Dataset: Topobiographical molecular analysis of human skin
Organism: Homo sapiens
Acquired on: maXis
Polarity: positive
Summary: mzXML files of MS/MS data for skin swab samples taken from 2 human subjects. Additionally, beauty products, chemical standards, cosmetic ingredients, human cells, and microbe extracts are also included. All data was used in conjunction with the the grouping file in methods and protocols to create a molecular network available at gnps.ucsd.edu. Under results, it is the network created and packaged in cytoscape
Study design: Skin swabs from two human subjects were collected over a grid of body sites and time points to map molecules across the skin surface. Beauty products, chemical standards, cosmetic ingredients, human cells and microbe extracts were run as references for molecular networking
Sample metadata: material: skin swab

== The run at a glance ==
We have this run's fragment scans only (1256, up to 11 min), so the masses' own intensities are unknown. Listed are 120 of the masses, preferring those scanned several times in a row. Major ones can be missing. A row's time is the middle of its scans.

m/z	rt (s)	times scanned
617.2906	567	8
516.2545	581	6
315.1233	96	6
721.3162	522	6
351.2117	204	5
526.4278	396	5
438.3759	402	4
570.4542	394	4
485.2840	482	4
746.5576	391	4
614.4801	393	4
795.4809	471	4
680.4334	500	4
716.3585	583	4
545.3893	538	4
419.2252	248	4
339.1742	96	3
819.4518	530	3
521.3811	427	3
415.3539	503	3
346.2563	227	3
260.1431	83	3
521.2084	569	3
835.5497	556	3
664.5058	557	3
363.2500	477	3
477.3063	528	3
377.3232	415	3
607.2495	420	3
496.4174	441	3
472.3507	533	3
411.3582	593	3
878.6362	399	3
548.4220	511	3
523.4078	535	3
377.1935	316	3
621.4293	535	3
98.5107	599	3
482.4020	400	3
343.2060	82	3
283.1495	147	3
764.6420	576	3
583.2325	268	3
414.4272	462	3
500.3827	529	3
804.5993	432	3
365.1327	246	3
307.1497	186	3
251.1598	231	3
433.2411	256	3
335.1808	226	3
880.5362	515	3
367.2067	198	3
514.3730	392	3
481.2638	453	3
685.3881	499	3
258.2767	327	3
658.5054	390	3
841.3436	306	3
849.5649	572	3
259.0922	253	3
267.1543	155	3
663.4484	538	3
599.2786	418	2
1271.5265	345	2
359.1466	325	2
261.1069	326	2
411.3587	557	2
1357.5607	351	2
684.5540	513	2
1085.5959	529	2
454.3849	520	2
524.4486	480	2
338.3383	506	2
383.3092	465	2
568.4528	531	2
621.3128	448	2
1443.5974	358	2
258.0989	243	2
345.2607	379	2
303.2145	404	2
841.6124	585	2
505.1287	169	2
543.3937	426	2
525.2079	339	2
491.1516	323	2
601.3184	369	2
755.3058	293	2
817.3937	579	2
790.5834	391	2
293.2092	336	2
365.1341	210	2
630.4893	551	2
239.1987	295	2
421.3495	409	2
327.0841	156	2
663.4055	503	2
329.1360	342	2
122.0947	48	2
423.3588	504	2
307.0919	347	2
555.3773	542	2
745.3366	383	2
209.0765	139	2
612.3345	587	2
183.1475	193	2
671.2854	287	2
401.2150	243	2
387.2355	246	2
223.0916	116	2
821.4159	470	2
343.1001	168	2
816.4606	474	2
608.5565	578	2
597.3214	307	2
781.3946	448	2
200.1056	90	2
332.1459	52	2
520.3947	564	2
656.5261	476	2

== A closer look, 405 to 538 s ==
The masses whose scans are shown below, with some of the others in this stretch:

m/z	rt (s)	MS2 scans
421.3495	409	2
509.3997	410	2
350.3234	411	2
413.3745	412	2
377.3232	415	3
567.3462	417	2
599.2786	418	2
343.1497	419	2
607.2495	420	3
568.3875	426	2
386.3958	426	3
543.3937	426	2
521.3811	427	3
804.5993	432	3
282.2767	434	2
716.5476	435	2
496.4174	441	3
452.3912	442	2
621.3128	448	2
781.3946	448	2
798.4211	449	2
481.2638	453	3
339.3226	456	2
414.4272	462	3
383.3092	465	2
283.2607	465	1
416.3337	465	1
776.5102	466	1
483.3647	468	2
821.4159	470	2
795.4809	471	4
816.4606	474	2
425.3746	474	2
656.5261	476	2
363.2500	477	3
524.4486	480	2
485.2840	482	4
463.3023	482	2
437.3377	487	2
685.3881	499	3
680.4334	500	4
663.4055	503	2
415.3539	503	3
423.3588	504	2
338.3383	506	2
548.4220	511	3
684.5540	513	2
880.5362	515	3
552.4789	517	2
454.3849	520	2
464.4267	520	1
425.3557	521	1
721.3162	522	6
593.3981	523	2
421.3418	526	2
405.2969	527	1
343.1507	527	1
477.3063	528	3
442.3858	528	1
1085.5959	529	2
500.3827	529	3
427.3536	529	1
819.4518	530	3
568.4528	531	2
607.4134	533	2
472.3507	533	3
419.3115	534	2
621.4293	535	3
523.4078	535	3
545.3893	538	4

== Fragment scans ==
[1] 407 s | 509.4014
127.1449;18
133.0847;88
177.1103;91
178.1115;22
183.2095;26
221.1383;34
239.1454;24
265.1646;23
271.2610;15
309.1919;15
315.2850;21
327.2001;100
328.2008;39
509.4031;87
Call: Ion C27H57O8+, likely [M+H]+ of C27H56O8; structure open. A better scan would help confirm this. Estimated probability 0.80.
Structure candidates for C27H56O8 [M+H]+, most likely first: CCCCCCCCCCCCCOCCOCCOCCOCCOCCOCCOCCO (20%) | CC(C)CCCCCCCCCCOCCOCCOCCOCCOCCOCCOCCO (8%) | other (72%)
Fragment ions: 509.4031 C27H57O8+ precursor | 327.2001 C14H31O8+ loss of C13H26 | 315.2850 C19H39O3+ loss of C8H18O5 | 309.1919 C14H29O7+ | 271.2610 C17H35O2+ | 265.1646 C12H25O6+ | 239.1454 C10H23O6+ | 183.2095 C13H27+

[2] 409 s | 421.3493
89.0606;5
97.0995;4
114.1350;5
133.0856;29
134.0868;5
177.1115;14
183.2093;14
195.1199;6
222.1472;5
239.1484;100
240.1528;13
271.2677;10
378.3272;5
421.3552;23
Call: Ion C23H49O6+, likely [M+H]+ of C23H48O6; structure open. Estimated probability 0.73.
Structure candidates for C23H48O6 [M+H]+, most likely first: 2-[2-[2-[2-(2-tridecoxyethoxy)ethoxy]ethoxy]ethoxy]ethanol, CCCCCCCCCCCCCOCCOCCOCCOCCOCCO (21%) | CC(C)CCCCCCCCCCOCCOCCOCCOCCOCCO (6%) | other (73%)
Fragment ions: 239.1484 C10H23O6+ loss of C13H26 | 195.1199 C8H19O5+ | 183.2093 C13H27+ | 97.0995 C7H13+

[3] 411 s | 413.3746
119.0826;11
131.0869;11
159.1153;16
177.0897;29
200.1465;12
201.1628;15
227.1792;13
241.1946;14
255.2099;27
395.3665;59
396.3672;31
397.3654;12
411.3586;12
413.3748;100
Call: Best ion formula, uncertain: C29H49O+.

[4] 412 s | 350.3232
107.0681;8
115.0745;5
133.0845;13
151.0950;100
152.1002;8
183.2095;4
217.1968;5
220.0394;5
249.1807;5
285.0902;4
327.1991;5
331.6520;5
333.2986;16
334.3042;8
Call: Ion C19H44NO4+, likely [M+NH4]+ of C19H40O4; structure open. A better scan would help confirm this. Estimated probability 0.77.
Fragment ions: 333.2986 C19H41O4+ loss of NH3 | 183.2095 C13H27+ | 151.0950 C6H15O4+ loss of C13H29N | 115.0745 C6H11O2+ | 107.0681 C4H11O3+

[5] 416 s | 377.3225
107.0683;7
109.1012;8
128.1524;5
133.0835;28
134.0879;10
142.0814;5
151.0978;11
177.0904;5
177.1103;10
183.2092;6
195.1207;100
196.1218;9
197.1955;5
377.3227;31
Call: Best ion formula, uncertain: C21H45O5+. Estimated probability 0.69.
Structure candidates for C21H44O5 [M+H]+, most likely first: 2-[2-[2-(2-tridecoxyethoxy)ethoxy]ethoxy]ethanol, CCCCCCCCCCCCCOCCOCCOCCOCCO (13%) | other (87%)
Fragment ions: 377.3227 C21H45O5+ precursor | 195.1207 C8H19O5+ loss of C13H26 | 183.2092 C13H27+ loss of C8H18O5 | 109.1012 C8H13+ | 107.0683 C4H11O3+

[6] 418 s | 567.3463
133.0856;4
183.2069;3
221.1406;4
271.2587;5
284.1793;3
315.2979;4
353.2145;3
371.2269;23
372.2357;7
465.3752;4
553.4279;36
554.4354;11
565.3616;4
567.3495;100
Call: Best ion formula, uncertain: C29H52NaO9+. Another ion of the same compound would help confirm this.

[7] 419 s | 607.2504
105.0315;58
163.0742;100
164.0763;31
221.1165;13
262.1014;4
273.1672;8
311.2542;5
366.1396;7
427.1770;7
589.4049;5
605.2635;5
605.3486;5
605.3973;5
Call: Best ion formula, uncertain: C34H39O10+. Another ion of the same compound would help confirm this. Estimated probability 0.81.
Fragment ions: 427.1770 C24H27O7+ loss of C10H12O3 | 273.1672 C14H25O5+ | 221.1165 C13H17O3+ | 163.0742 C10H11O2+ | 105.0315 C7H5O+

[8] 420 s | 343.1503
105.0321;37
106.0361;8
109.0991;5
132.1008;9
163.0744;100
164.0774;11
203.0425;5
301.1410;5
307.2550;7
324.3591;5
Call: [M+H]+ of C20H22O5; a weak lead is Di(propylene glycol) dibenzoate, CC(COCC(C)OC(=O)c1ccccc1)OC(=O)c1ccccc1 or something close to it. A better scan would help confirm this. Estimated probability 0.53.
Structure candidates for C20H22O5 [M+H]+, most likely first: Di(propylene glycol) dibenzoate, CC(COCC(C)OC(=O)c1ccccc1)OC(=O)c1ccccc1 (30%) | 2-(2-benzoyloxypropoxy)propyl benzoate, CC(COC(=O)c1ccccc1)OCC(C)OC(=O)c1ccccc1 (17%) | 3-(3-benzoyloxypropoxy)propyl benzoate, O=C(OCCCOCCCOC(=O)c1ccccc1)c1ccccc1 (10%) | 3-(2-benzoyloxypropoxy)propyl benzoate, CC(COCCCOC(=O)c1ccccc1)OC(=O)c1ccccc1 (3%) | other (40%)
Fragment ions: 301.1410 C18H21O4+ loss of C2H2O | 163.0744 C10H11O2+ loss of C10H12O3 | 109.0991 C8H13+ | 105.0321 C7H5O+

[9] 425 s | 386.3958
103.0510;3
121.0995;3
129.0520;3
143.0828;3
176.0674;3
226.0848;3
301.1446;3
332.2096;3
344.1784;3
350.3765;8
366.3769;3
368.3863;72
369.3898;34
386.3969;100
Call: Best ion formula, uncertain: C24H52NO2+. A better scan would help confirm this. Estimated probability 0.81.
Fragment ions: 386.3969 C24H52NO2+ precursor | 368.3863 C24H50NO+ loss of H2O | 350.3765 C24H48N+ loss of 2 H2O | 121.0995 C9H13+

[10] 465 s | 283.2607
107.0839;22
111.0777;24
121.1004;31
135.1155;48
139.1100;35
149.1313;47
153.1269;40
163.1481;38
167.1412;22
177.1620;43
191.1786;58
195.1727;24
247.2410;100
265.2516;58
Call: Best ion formula, uncertain: C18H35O2+. Estimated probability 0.80.
Fragment ions: 265.2516 C18H33O+ loss of H2O | 247.2410 C18H31+ loss of 2 H2O | 195.1727 C13H23O+ loss of C5H12O | 167.1412 C11H19O+ loss of C7H16O | 153.1269 C10H17O+ loss of C8H18O | 149.1313 C11H17+ | 139.1100 C9H15O+ loss of C9H20O | 135.1155 C10H15+ | 121.1004 C9H13+ | 107.0839 C8H11+

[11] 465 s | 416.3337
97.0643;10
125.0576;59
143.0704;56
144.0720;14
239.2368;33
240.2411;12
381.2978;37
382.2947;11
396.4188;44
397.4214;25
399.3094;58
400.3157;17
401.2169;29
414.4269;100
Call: Best ion formula, uncertain: C23H46NO5+. A better scan would help confirm this. Estimated probability 0.73.
Fragment ions: 399.3094 C23H43O5+ loss of NH3 | 382.2947 C22H40NO4+ | 381.2978 C23H41O4+ loss of H2O + NH3 | 239.2368 C16H31O+ loss of C7H15NO4 | 143.0704 C7H11O3+ | 125.0576 C7H9O2+ | 97.0643 C6H9O+

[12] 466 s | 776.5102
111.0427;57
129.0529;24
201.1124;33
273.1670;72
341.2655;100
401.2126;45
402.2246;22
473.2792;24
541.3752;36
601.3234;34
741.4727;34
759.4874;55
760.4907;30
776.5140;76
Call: Best ion formula, uncertain: C40H74NO13+. A better scan would help confirm this. Estimated probability 0.66.
Fragment ions: 776.5140 C40H74NO13+ precursor | 759.4874 C40H71O13+ loss of NH3 | 741.4727 C40H69O12+ loss of H2O + NH3 | 541.3752 C30H53O8+ | 402.2246 C23H32NO5+ | 341.2655 C20H37O4+ | 273.1670 C14H25O5+ | 201.1124 C10H17O4+ | 129.0529 C6H9O3+ | 111.0427 C6H7O2+

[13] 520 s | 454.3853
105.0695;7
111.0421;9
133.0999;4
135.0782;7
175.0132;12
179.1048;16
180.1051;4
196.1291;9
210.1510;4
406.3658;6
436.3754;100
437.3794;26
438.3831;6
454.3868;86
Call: Best ion formula, uncertain: C27H52NO4+. A better scan would help confirm this. Estimated probability 0.70.
Fragment ions: 454.3868 C27H52NO4+ precursor | 436.3754 C27H50NO3+ loss of H2O | 406.3658 C26H48NO2+ loss of CH4O2 | 179.1048 C11H15O2+ | 135.0782 C9H11O+ | 133.0999 C10H13+ | 111.0421 C6H7O2+ | 105.0695 C8H9+

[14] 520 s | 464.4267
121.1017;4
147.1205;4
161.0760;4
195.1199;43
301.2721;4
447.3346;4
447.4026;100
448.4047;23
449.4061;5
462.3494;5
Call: [M+NH4]+ of C26H54O5; a weak lead is 2-[2-[2-(2-octadecoxyethoxy)ethoxy]ethoxy]ethanol, CCCCCCCCCCCCCCCCCCOCCOCCOCCOCCO or something close to it. Estimated probability 0.60.
Fragment ions: 447.4026 C26H55O5+ loss of NH3 | 195.1199 C8H19O5+ | 121.1017 C9H13+

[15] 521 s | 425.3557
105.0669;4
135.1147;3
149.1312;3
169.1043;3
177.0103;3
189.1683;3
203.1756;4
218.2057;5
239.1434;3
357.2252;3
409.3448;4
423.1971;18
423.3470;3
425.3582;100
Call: Best ion formula, uncertain: C24H50NaO4+. Another ion of the same compound would help confirm this.

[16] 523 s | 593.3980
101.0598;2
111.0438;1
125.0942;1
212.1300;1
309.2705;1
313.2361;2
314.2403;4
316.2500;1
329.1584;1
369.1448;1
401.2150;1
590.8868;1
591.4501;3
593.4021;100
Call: Composition C32H58NaO8+; not identified further. Another ion of the same compound would help confirm this.

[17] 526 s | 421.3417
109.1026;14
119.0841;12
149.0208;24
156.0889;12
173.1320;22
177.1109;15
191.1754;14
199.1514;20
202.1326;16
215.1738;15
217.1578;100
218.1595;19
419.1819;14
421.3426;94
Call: Best ion formula, uncertain: C30H45O+. A better scan would help confirm this.

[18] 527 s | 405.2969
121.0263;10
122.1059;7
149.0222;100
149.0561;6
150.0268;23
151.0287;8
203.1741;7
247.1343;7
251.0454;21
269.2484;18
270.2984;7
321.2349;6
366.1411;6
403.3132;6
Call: [M+H]+ of C25H40O4; a weak lead is 2-O-(6-methylheptyl) 1-O-nonyl benzene-1,2-dicarboxylate, CCCCCCCCCOC(=O)c1ccccc1C(=O)OCCCCCC(C)C or something close to it. Estimated probability 0.51. Likely class: Benzene and substituted derivatives. A better scan would help confirm this.
Fragment ions: 269.2484 C17H33O2+ loss of C8H8O2 | 247.1343 C15H19O3+ loss of C10H22O | 149.0222 C8H5O3+ | 121.0263 C7H5O2+

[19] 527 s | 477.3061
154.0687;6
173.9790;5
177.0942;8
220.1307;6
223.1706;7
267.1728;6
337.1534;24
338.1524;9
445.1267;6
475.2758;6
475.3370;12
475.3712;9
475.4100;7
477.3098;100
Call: Composition C26H47NaO4P+; not identified further. A better scan would help confirm this.

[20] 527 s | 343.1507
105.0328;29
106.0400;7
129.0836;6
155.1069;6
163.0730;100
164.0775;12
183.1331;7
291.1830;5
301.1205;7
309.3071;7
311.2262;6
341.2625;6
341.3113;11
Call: [M+H]+ of C20H22O5; best candidate, uncertain: Di(propylene glycol) dibenzoate, CC(COCC(C)OC(=O)c1ccccc1)OC(=O)c1ccccc1. A better scan would help confirm this. Estimated probability 0.65.
Structure candidates for C20H22O5 [M+H]+, most likely first: Di(propylene glycol) dibenzoate, CC(COCC(C)OC(=O)c1ccccc1)OC(=O)c1ccccc1 (65%) | 3-(3-benzoyloxypropoxy)propyl benzoate, O=C(OCCCOCCCOC(=O)c1ccccc1)c1ccccc1 (8%) | 2-(2-benzoyloxypropoxy)propyl benzoate, CC(COC(=O)c1ccccc1)OCC(C)OC(=O)c1ccccc1 (5%) | other (22%)
Fragment ions: 163.0730 C10H11O2+ loss of C10H12O3 | 155.1069 C9H15O2+ loss of C11H8O3 | 105.0328 C7H5O+

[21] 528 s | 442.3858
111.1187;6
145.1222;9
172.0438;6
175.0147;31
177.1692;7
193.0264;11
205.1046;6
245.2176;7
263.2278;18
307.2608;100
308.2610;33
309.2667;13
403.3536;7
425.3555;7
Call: Best ion formula, uncertain: C26H52NO4+. A better scan would help confirm this. Much of the strong signal is not assigned to this ion.

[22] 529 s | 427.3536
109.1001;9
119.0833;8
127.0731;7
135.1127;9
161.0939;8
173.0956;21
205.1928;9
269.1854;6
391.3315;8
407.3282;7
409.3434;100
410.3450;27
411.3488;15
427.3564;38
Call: Best ion formula, uncertain: C29H47O2+. A better scan would help confirm this. Estimated probability 0.79.
Fragment ions: 427.3564 C29H47O2+ precursor | 409.3434 C29H45O+ loss of H2O | 391.3315 C29H43+ loss of 2 H2O | 269.1854 C19H25O+ loss of C10H22O | 205.1928 C15H25+ | 173.0956 C12H13O+ | 161.0939 C11H13O+ | 127.0731 C7H11O2+ | 119.0833 C9H11+ | 109.1001 C8H13+

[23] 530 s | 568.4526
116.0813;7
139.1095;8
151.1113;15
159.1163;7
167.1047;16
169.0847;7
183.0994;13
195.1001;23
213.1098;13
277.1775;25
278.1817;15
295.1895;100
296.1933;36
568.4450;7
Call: Ion C33H62NO6+, likely [M+NH4]+ of C33H58O6; structure open. A better scan would help confirm this. Estimated probability 0.84.
Fragment ions: 295.1895 C17H27O4+ | 277.1775 C17H25O3+ | 213.1098 C11H17O4+ | 195.1001 C11H15O3+ | 183.0994 C10H15O3+ | 169.0847 C9H13O3+ | 167.1047 C10H15O2+ | 159.1163 C12H15+ | 151.1113 C10H15O+ | 139.1095 C9H15O+

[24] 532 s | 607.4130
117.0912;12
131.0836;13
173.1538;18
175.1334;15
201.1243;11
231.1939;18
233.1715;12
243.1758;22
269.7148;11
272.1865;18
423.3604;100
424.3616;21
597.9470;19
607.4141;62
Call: Best ion formula, uncertain: C33H60NaO8+. Another ion of the same compound would help confirm this. Estimated probability 0.63.
Fragment ions: 607.4141 C33H60NaO8+ precursor | 243.1758 C17H23O+ | 233.1715 C12H25O4+ | 231.1939 C13H27O3+ | 175.1334 C9H19O3+ | 173.1538 C10H21O2+ | 117.0912 C6H13O2+

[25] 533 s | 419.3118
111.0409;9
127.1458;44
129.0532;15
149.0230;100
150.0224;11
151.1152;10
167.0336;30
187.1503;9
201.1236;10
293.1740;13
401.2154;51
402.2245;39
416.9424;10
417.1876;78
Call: Ion C26H43O4+, likely [M+H]+ of C26H42O4; structure open. A better scan would help confirm this. Estimated probability 0.71.
Fragment ions: 293.1740 C17H25O4+ loss of C9H18 | 167.0336 C8H7O4+ | 149.0230 C8H5O3+ | 129.0532 C6H9O3+ | 127.1458 C9H19+

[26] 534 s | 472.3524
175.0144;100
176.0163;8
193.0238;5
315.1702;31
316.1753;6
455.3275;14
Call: Best ion formula, uncertain: C26H51NO4P+. Estimated probability 0.50.
Structure candidates for C26H47O4P [M+NH4]+, most likely first: bis(8-methylnonyl) phenyl phosphate, CC(C)CCCCCCCOP(=O)(OCCCCCCCC(C)C)Oc1ccccc1 (38%) | other (62%)
Fragment ions: 455.3275 C26H48O4P+ loss of NH3 | 315.1702 C16H28O4P+ loss of C10H23N | 175.0144 C6H8O4P+

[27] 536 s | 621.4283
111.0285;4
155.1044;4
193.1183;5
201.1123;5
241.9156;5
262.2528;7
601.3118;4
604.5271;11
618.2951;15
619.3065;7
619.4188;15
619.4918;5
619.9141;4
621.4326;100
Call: Composition C34H62NaO8+; not identified further. Another ion of the same compound would help confirm this.

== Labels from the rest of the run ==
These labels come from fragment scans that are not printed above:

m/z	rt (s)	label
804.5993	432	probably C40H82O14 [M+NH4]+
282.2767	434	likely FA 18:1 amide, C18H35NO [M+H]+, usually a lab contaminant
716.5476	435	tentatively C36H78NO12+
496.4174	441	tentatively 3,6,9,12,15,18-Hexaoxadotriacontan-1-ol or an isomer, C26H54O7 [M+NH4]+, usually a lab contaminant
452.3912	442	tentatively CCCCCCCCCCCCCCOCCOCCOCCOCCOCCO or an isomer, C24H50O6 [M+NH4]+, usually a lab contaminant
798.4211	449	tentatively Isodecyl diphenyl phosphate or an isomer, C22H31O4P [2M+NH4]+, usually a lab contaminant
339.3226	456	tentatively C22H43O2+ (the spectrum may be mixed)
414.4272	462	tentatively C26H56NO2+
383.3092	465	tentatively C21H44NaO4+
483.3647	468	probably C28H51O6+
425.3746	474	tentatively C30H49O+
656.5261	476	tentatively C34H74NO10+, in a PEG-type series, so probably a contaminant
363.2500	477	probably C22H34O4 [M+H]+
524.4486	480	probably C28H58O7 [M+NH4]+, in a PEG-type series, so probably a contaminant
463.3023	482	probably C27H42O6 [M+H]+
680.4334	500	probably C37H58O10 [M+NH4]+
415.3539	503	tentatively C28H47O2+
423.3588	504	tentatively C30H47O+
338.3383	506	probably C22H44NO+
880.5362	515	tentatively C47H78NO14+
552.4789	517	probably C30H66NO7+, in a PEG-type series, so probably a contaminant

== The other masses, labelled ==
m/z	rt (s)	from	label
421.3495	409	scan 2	probably C23H48O6 [M+H]+, in a PEG-type series, so probably a contaminant
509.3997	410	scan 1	probably C27H56O8 [M+H]+, in a PEG-type series, so probably a contaminant
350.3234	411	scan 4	probably C19H40O4 [M+NH4]+, in a PEG-type series, so probably a contaminant
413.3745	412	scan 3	tentatively C29H49O+
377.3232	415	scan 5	tentatively C21H45O5+, in a PEG-type series, so probably a contaminant
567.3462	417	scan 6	tentatively C29H52NaO9+
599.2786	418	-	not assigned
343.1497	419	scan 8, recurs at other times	tentatively Di(propylene glycol) dibenzoate or an isomer, C20H22O5 [M+H]+, usually a lab contaminant (perhaps background, or a peak's tail)
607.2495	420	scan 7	tentatively C34H39O10+
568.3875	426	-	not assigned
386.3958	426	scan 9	tentatively C24H52NO2+
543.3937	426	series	probably a PEG-type polymer or detergent, in a series 44.026 Da apart in neutral mass
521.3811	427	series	probably a PEG-type polymer or detergent, in a series 44.026 Da apart in neutral mass
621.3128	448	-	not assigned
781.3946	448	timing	probably [2M+H]+ of the molecule that gives 798.4211 (tentatively Isodecyl diphenyl phosphate or an isomer), usually a lab contaminant
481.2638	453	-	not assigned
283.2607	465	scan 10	tentatively C18H35O2+
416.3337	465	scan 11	tentatively C23H46NO5+
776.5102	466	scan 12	tentatively C40H74NO13+
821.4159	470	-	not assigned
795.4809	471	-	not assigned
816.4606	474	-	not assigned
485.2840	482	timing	probably [M+Na]+ of the molecule that gives 463.3023 (C27H42O6)
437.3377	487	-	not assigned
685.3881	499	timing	probably [M+Na]+ of the molecule that gives 680.4334 (C37H58O10)
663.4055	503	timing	probably [M+H]+ of the molecule that gives 680.4334 (C37H58O10)
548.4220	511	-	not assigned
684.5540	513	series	probably a PEG-type polymer or detergent, in a series 44.026 Da apart in neutral mass
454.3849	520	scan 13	tentatively C27H52NO4+
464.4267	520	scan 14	tentatively 2-[2-[2-(2-octadecoxyethoxy)ethoxy]ethoxy]ethanol or an isomer, C26H54O5 [M+NH4]+, usually a lab contaminant
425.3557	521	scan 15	tentatively C24H50NaO4+
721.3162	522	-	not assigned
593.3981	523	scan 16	probably C32H58NaO8+
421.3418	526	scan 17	tentatively C30H45O+
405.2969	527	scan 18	tentatively 2-O-(6-methylheptyl) 1-O-nonyl benzene-1,2-dicarboxylate or an isomer, C25H40O4 [M+H]+, usually a lab contaminant
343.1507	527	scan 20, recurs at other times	tentatively Di(propylene glycol) dibenzoate, C20H22O5 [M+H]+, usually a lab contaminant (perhaps background, or a peak's tail)
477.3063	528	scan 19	probably C26H47NaO4P+
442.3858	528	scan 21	tentatively C26H52NO4+ (the spectrum may be mixed)
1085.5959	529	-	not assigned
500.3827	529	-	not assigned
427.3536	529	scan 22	tentatively C29H47O2+
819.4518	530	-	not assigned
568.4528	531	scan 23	probably C33H58O6 [M+NH4]+
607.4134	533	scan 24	tentatively C33H60NaO8+
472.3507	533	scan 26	tentatively C26H51NO4P+
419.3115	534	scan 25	probably C26H42O4 [M+H]+
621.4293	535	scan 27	probably C34H62NaO8+
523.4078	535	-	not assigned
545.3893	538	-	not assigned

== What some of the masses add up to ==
- At 449 s, 2 masses probably come from one molecule, tentatively Isodecyl diphenyl phosphate or an isomer (C22H31O4P), usually a lab contaminant: 798.4211 [2M+NH4]+ and 781.3946 [2M+H]+.
- At 482 s, 2 masses probably come from one molecule, C27H42O6: 463.3023 [M+H]+ and 485.2840 [M+Na]+.
- At 500 s, 3 masses probably come from one molecule, C37H58O10: 680.4334 [M+NH4]+, 663.4055 [M+H]+ and 685.3881 [M+Na]+.